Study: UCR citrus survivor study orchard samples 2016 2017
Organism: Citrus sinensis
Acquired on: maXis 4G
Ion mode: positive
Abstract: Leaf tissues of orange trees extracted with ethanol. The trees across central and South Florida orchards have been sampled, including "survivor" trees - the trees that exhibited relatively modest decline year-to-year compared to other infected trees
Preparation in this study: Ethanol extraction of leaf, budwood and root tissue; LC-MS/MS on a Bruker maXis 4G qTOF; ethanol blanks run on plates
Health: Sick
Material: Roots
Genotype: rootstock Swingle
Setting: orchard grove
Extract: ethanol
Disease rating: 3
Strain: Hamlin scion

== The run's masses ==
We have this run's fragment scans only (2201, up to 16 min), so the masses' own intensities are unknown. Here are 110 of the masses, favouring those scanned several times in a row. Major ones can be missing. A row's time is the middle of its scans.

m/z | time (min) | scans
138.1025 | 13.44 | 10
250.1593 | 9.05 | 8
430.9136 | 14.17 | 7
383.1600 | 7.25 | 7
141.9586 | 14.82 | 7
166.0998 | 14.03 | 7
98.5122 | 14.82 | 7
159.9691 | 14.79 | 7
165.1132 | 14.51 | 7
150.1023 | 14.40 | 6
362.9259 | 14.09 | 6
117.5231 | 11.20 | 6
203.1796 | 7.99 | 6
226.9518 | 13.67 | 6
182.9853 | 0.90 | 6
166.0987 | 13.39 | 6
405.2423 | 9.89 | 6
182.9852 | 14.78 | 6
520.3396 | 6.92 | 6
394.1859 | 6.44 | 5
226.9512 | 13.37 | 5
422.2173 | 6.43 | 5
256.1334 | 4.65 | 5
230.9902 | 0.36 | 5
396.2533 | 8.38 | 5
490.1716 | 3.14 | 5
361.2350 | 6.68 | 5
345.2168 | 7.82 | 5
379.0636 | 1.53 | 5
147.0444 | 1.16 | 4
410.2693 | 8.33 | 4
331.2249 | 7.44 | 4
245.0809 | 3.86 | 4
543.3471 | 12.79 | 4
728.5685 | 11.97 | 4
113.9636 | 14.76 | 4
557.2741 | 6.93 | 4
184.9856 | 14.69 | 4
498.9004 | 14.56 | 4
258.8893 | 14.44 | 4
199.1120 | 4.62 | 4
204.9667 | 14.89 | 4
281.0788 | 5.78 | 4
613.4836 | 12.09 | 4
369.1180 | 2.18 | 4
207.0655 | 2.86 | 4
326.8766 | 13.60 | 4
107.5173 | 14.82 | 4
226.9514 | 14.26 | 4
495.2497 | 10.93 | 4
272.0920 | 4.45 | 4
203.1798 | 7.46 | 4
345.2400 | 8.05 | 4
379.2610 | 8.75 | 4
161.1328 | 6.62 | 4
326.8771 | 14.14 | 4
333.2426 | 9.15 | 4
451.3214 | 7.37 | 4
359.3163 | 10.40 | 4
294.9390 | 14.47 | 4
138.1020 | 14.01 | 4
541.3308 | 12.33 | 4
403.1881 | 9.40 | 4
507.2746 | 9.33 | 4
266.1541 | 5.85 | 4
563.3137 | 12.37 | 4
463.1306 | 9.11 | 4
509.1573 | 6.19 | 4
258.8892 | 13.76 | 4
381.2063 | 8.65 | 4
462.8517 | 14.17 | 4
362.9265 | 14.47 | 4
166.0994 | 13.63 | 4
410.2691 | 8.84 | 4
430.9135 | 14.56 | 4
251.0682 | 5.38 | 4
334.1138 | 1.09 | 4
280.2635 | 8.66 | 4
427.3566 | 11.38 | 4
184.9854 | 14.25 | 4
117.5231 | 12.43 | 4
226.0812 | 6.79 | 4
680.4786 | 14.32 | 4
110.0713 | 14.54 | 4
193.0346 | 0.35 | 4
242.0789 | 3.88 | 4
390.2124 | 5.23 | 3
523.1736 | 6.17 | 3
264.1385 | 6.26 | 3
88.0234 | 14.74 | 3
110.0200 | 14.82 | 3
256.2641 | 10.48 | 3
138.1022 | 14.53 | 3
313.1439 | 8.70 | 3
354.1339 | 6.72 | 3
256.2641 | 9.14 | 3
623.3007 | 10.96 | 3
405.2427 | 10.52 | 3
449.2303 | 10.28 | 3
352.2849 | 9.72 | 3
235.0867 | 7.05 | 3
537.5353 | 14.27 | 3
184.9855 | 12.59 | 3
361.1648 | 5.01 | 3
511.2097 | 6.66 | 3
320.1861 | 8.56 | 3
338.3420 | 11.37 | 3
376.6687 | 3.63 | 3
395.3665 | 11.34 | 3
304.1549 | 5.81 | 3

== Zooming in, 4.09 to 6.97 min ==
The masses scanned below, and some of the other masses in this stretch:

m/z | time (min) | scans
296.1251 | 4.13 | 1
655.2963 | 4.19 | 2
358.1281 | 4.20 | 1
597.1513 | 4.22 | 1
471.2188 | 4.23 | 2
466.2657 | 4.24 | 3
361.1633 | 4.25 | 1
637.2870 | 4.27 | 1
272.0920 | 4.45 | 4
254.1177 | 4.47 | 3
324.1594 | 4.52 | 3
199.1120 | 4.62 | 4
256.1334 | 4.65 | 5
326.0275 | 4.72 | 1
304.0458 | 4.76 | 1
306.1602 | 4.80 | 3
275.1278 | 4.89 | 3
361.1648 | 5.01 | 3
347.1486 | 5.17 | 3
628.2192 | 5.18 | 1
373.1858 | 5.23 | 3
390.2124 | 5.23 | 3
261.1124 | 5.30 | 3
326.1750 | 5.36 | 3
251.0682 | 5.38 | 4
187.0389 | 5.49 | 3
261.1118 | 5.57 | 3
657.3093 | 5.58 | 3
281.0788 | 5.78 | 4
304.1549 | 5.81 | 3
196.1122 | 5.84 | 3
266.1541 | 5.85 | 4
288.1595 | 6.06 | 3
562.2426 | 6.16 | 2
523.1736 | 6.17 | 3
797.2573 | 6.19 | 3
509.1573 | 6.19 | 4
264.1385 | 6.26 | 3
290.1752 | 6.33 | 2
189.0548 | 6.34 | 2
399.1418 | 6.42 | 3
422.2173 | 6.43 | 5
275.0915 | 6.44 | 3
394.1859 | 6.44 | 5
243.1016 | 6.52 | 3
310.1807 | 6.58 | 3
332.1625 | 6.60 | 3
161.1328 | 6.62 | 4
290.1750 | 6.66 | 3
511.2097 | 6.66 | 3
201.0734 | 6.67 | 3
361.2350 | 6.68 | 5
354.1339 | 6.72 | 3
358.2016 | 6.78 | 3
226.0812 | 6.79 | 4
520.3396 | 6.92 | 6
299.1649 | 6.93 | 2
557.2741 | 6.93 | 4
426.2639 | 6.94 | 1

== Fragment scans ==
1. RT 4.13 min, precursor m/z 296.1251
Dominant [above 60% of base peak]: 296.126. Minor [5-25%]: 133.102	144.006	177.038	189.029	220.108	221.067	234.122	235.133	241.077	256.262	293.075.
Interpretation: Ion formula C16H19NNaO3+; adduct and structure open. This ion alone may not settle the call.

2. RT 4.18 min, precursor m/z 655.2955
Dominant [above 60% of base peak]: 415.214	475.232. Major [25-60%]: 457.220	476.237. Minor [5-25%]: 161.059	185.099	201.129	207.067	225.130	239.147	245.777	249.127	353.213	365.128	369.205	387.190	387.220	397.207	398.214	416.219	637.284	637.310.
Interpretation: Tentative composition C32H47O14+.
Fragment ions: m/z 637.284 C32H45O13+ (H2O lost) | m/z 475.232 C26H35O8+ (C6H12O6 lost) | m/z 457.220 C26H33O7+ (C6H14O7 lost) | m/z 415.214 C24H31O6+ | m/z 397.207 C17H33O10+ | m/z 387.220 C16H35O10+ | m/z 369.205 C23H29O4+ | m/z 365.128 C11H25O13+ | m/z 353.213 C23H29O3+ | m/z 249.127 C18H17O+ | m/z 239.147 C10H23O6+ | m/z 225.130 C16H17O+ | m/z 201.129 C14H17O+ | m/z 161.059 C10H9O2+

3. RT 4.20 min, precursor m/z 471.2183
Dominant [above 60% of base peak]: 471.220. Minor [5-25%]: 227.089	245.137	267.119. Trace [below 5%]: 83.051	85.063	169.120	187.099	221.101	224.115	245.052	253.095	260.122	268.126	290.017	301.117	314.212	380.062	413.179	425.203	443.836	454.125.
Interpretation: Ion C21H36NaO10+, likely [M+Na]+ of C21H36O10; structure open. A better scan would help confirm this.
Fragment ions: m/z 471.220 C21H36NaO10+ precursor | m/z 267.119 C12H20NaO5+ | m/z 245.052 C6H13O10+ | m/z 227.089 C9H16NaO5+ | m/z 221.101 C9H17O6+ | m/z 169.120 C8H18NaO2+

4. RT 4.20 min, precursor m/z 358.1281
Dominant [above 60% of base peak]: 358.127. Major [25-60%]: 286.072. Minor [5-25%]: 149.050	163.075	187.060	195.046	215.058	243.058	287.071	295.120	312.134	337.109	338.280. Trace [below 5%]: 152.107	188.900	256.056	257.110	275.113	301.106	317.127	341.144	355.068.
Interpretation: Tentative composition C19H20NO6+.
Fragment ions: m/z 358.127 C19H20NO6+ precursor | m/z 301.106 C17H17O5+ (C2H3NO lost) | m/z 287.071 C19H11O3+ | m/z 286.072 C15H12NO5+ (C4H8O lost) | m/z 187.060 C8H11O5+ (C11H9NO lost) | m/z 163.075 C10H11O2+ (C9H9NO4 lost) | m/z 152.107 C9H14NO+

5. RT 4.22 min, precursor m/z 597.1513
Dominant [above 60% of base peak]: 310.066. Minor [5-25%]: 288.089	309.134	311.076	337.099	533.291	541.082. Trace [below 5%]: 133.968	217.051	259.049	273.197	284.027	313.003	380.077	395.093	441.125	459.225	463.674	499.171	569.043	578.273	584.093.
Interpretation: Tentative composition C30H26N2NaO10+. A better scan would help confirm this.
Fragment ions: m/z 541.082 C26H18N2NaO10+ (C4H8 lost)

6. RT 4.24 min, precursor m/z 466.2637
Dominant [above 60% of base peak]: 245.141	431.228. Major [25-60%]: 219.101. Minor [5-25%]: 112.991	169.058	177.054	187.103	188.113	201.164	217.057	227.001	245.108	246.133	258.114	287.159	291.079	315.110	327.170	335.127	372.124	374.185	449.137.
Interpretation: Appears at about the same time as scan 3, and together they fit one molecule, C21H36O10, as [M+Na]+ there and [M+NH4]+ here. The ion is then C21H40NO10+.

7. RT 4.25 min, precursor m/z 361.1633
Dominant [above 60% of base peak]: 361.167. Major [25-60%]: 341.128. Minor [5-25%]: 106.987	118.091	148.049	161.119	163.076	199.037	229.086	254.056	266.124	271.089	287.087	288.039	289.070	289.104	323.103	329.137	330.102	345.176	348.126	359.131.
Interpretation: Tentative composition C20H25O6+. This ion alone may not settle the call. Some main peaks are unassigned, so the spectrum may be mixed.

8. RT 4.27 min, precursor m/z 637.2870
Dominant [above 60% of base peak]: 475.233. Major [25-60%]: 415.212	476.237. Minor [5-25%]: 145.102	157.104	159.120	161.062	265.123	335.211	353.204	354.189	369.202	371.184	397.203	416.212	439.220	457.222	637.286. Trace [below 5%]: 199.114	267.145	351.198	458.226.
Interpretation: Ion C32H45O13+, likely [M+H]+ of C32H44O13; structure open.
Fragment ions: m/z 637.286 C32H45O13+ precursor | m/z 475.233 C26H35O8+ (C6H10O5 lost) | m/z 457.222 C26H33O7+ (C6H12O6 lost) | m/z 439.220 C19H35O11+ (C13H10O2 lost) | m/z 415.212 C24H31O6+ | m/z 397.203 C24H29O5+ | m/z 371.184 C22H27O5+ | m/z 267.145 C11H23O7+ | m/z 265.123 C18H17O2+ | m/z 199.114 C14H15O+ | m/z 145.102 C11H13+

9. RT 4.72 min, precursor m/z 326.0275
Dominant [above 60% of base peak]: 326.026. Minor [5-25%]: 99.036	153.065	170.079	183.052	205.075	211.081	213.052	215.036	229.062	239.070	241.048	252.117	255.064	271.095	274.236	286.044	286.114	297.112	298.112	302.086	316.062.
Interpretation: Ion formula C12H9ClF3N3NaO+; adduct and structure open. This ion alone may not settle the call.

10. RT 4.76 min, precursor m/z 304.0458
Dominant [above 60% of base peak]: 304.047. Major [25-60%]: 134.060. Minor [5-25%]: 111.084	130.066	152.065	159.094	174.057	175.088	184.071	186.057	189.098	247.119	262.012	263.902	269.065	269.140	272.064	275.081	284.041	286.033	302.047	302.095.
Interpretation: Ion formula C12H10ClF3N3O+; adduct and structure open. A better scan would help confirm this.

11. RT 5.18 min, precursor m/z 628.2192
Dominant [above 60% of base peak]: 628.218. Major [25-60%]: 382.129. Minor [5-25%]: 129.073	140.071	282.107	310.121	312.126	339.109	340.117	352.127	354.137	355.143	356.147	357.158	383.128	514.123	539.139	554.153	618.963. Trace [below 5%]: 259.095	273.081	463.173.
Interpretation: Tentative formulas, best first: C35H34NO10+ 0.38.

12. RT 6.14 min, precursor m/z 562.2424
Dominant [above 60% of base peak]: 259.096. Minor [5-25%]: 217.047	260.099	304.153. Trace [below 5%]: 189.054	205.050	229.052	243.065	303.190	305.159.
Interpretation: Tentative formulas, best first: C25H41NO11P+ 0.20.

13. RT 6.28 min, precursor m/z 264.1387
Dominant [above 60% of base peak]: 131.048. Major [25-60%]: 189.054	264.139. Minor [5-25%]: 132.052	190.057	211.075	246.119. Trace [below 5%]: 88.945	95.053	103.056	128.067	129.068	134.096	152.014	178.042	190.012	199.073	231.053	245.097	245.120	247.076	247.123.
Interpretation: Tentative composition C18H18NO+.
Fragment ions: m/z 264.139 C18H18NO+ precursor | m/z 131.048 C9H7O+ (C9H11N lost)

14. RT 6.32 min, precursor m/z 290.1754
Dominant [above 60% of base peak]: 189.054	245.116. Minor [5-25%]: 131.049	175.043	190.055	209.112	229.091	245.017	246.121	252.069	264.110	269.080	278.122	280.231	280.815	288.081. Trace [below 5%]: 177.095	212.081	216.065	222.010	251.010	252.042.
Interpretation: Tentative composition C17H24NO3+.
Fragment ions: m/z 245.116 C15H17O3+ (C2H7N lost) | m/z 189.054 C11H9O3+ (C6H15N lost) | m/z 131.049 C9H7O+ (C8H17NO2 lost)

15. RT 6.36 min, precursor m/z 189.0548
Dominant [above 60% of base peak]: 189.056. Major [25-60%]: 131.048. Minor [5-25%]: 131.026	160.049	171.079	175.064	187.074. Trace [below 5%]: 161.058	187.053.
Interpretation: Tentative composition C11H9O3+.
Fragment ions: m/z 189.056 C11H9O3+ precursor | m/z 131.048 C9H7O+ (C2H2O2 lost)
Possible structures for C11H8O3 [M+H]+ (probability): 0.10 2-(1,3-benzodioxol-5-yl)-3-methylcycloprop-2-en-1-one, Cc1c(-c2ccc3c(c2)OCO3)c1=O | 0.04 2H-furo[2,3-h]chromen-2-ol, OC1C=Cc2ccc3occc3c2O1 | 0.03 5H-benzo[f][1,3]benzodioxol-6-one, O=C1C=Cc2cc3c(cc2C1)OCO3 | 0.83 something else

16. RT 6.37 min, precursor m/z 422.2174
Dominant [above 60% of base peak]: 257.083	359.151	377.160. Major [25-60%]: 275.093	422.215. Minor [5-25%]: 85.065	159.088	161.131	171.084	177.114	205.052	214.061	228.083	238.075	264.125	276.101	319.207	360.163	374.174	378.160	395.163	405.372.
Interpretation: Tentative composition C22H32NO7+. A better scan would help confirm this.
Fragment ions: m/z 422.215 C22H32NO7+ precursor | m/z 377.160 C20H25O7+ (C2H7N lost) | m/z 359.151 C20H23O6+ | m/z 275.093 C15H15O5+ (C7H17NO2 lost) | m/z 264.125 C14H18NO4+ (C8H14O3 lost) | m/z 161.131 C12H17+ | m/z 85.065 C5H9O+

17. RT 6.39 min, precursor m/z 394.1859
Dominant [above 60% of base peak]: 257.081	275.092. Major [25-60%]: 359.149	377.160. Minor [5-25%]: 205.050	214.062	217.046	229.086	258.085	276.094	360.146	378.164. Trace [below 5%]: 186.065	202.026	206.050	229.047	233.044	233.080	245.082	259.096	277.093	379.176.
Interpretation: Ion C20H28NO7+, likely [M+NH4]+ of C20H24O7; structure open.
Fragment ions: m/z 377.160 C20H25O7+ (NH3 lost) | m/z 360.146 C19H22NO6+ | m/z 359.149 C20H23O6+ (H2O + NH3 lost) | m/z 275.092 C15H15O5+ (C5H13NO2 lost) | m/z 245.082 C14H13O4+ (C6H15NO3 lost) | m/z 233.080 C13H13O4+ (C7H15NO3 lost) | m/z 229.086 C14H13O3+ (C6H15NO4 lost) | m/z 205.050 C11H9O4+ (C9H19NO3 lost)
Possible structures for C20H24O7 [M+NH4]+ (probability): 0.06 Grandmarin isovalerate, COc1cc2c(c3oc(=O)ccc13)C(O)C(OC(=O)CC(C)C)C(C)(C)O2 | 0.04 COc1ccc2ccc(=O)oc2c1C1OC1C(C)(O)COC(=O)CC(C)C | 0.90 something else

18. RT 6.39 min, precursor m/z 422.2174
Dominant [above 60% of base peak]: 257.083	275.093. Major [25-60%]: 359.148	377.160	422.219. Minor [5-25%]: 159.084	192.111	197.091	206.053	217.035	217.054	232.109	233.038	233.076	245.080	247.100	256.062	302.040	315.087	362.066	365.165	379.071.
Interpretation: Tentative composition C22H32NO7+.

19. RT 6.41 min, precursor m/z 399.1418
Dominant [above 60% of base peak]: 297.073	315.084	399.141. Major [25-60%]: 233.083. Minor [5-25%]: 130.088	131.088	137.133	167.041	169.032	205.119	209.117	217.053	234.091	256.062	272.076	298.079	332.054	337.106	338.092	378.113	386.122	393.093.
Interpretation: Comes out with scan 17, and together they fit one molecule, C20H24O7, as [M+NH4]+ there and [M+Na]+ here. So this ion is probably C20H24NaO7+.

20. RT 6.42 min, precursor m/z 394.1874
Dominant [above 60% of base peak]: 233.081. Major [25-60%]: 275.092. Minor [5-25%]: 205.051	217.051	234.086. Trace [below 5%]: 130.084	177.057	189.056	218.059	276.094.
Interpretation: Ion C20H28NO7+, likely [M+NH4]+ of C20H24O7; structure open. A better scan would help confirm this.
Fragment ions: m/z 275.092 C15H15O5+ (C5H13NO2 lost) | m/z 233.081 C13H13O4+ (C7H15NO3 lost) | m/z 217.051 C12H9O4+ (C8H19NO3 lost) | m/z 205.051 C11H9O4+ (C9H19NO3 lost)

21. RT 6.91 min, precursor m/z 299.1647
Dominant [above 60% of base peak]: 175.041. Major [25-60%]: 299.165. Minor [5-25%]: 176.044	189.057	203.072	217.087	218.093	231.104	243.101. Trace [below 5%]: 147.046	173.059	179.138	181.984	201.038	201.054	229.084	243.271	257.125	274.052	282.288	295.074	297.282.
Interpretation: Ion formula C19H23O3+; adduct and structure open. A better scan would help confirm this.

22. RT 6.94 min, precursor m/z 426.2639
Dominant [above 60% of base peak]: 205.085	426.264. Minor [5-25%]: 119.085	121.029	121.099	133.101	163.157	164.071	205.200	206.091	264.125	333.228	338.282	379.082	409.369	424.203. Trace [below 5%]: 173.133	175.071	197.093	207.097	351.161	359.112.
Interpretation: Tentative composition C26H36NO4+.
Fragment ions: m/z 426.264 C26H36NO4+ precursor | m/z 338.282 C24H36N+ (C2O4 lost) | m/z 264.125 C14H18NO4+ (C12H18 lost) | m/z 205.085 C12H13O3+ | m/z 173.133 C13H17+ | m/z 164.071 C9H10NO2+ | m/z 133.101 C10H13+ | m/z 121.029 C7H5O2+ | m/z 119.085 C9H11+

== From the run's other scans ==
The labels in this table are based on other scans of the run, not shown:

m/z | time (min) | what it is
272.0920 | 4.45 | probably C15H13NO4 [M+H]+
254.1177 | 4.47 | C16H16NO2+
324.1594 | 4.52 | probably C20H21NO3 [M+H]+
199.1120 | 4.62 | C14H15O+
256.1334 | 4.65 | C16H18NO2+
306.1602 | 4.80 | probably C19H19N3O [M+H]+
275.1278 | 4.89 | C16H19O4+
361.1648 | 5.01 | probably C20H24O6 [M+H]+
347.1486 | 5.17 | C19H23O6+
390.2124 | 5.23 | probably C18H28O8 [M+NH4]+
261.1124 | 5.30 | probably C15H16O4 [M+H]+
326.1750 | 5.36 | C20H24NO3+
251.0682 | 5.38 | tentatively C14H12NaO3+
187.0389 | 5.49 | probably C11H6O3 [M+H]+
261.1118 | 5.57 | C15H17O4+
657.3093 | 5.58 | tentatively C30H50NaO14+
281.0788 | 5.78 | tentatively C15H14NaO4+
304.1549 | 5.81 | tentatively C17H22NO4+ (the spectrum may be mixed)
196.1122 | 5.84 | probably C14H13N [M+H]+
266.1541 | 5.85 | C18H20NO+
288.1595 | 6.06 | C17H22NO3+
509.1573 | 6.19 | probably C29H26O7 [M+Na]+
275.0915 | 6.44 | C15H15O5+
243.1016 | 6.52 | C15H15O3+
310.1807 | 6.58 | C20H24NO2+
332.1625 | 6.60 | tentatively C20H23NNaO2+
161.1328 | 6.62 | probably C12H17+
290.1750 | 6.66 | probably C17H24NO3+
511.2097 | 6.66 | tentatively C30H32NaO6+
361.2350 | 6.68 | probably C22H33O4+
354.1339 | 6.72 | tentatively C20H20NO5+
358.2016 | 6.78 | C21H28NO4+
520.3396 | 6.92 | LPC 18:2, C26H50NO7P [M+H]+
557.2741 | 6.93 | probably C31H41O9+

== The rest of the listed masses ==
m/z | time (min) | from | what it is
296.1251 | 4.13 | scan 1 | probably C16H19NNaO3+
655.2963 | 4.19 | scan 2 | tentatively C32H47O14+
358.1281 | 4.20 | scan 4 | tentatively C19H20NO6+
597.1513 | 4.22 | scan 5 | tentatively C30H26N2NaO10+
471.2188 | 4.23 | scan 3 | probably C21H36O10 [M+Na]+
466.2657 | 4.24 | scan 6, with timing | probably [M+NH4]+ of the molecule that gives 471.2188 (C21H36O10)
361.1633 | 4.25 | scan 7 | tentatively C20H25O6+ (the spectrum may be mixed)
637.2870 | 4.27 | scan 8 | probably C32H44O13 [M+H]+
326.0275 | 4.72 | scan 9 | probably C12H9ClF3N3NaO+
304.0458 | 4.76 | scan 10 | probably C12H10ClF3N3O+
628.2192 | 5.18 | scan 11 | unlabelled
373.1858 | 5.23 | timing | probably [M+H]+ of the molecule that gives 390.2124 (C18H28O8)
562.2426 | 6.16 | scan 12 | unlabelled
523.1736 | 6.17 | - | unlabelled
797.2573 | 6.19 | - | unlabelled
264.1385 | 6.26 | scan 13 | tentatively C18H18NO+
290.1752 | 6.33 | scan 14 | tentatively C17H24NO3+
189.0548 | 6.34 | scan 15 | tentatively C11H9O3+
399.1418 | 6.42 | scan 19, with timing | probably [M+Na]+ of the molecule that gives 394.1859 (C20H24O7)
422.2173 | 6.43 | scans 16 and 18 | tentatively C22H32NO7+
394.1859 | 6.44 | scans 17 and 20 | probably C20H24O7 [M+NH4]+
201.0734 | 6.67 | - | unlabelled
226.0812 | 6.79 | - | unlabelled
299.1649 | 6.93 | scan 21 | probably C19H23O3+
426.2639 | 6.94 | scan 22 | tentatively C26H36NO4+

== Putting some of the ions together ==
- At 4.23 min, 2 masses probably come from one molecule, C21H36O10: 471.2188 [M+Na]+ and 466.2657 [M+NH4]+.
- At 5.23 min, 2 masses probably come from one molecule, C18H28O8: 390.2124 [M+NH4]+ and 373.1858 [M+H]+.
- At 6.44 min, 2 masses probably come from one molecule, C20H24O7: 394.1859 [M+NH4]+ and 399.1418 [M+Na]+.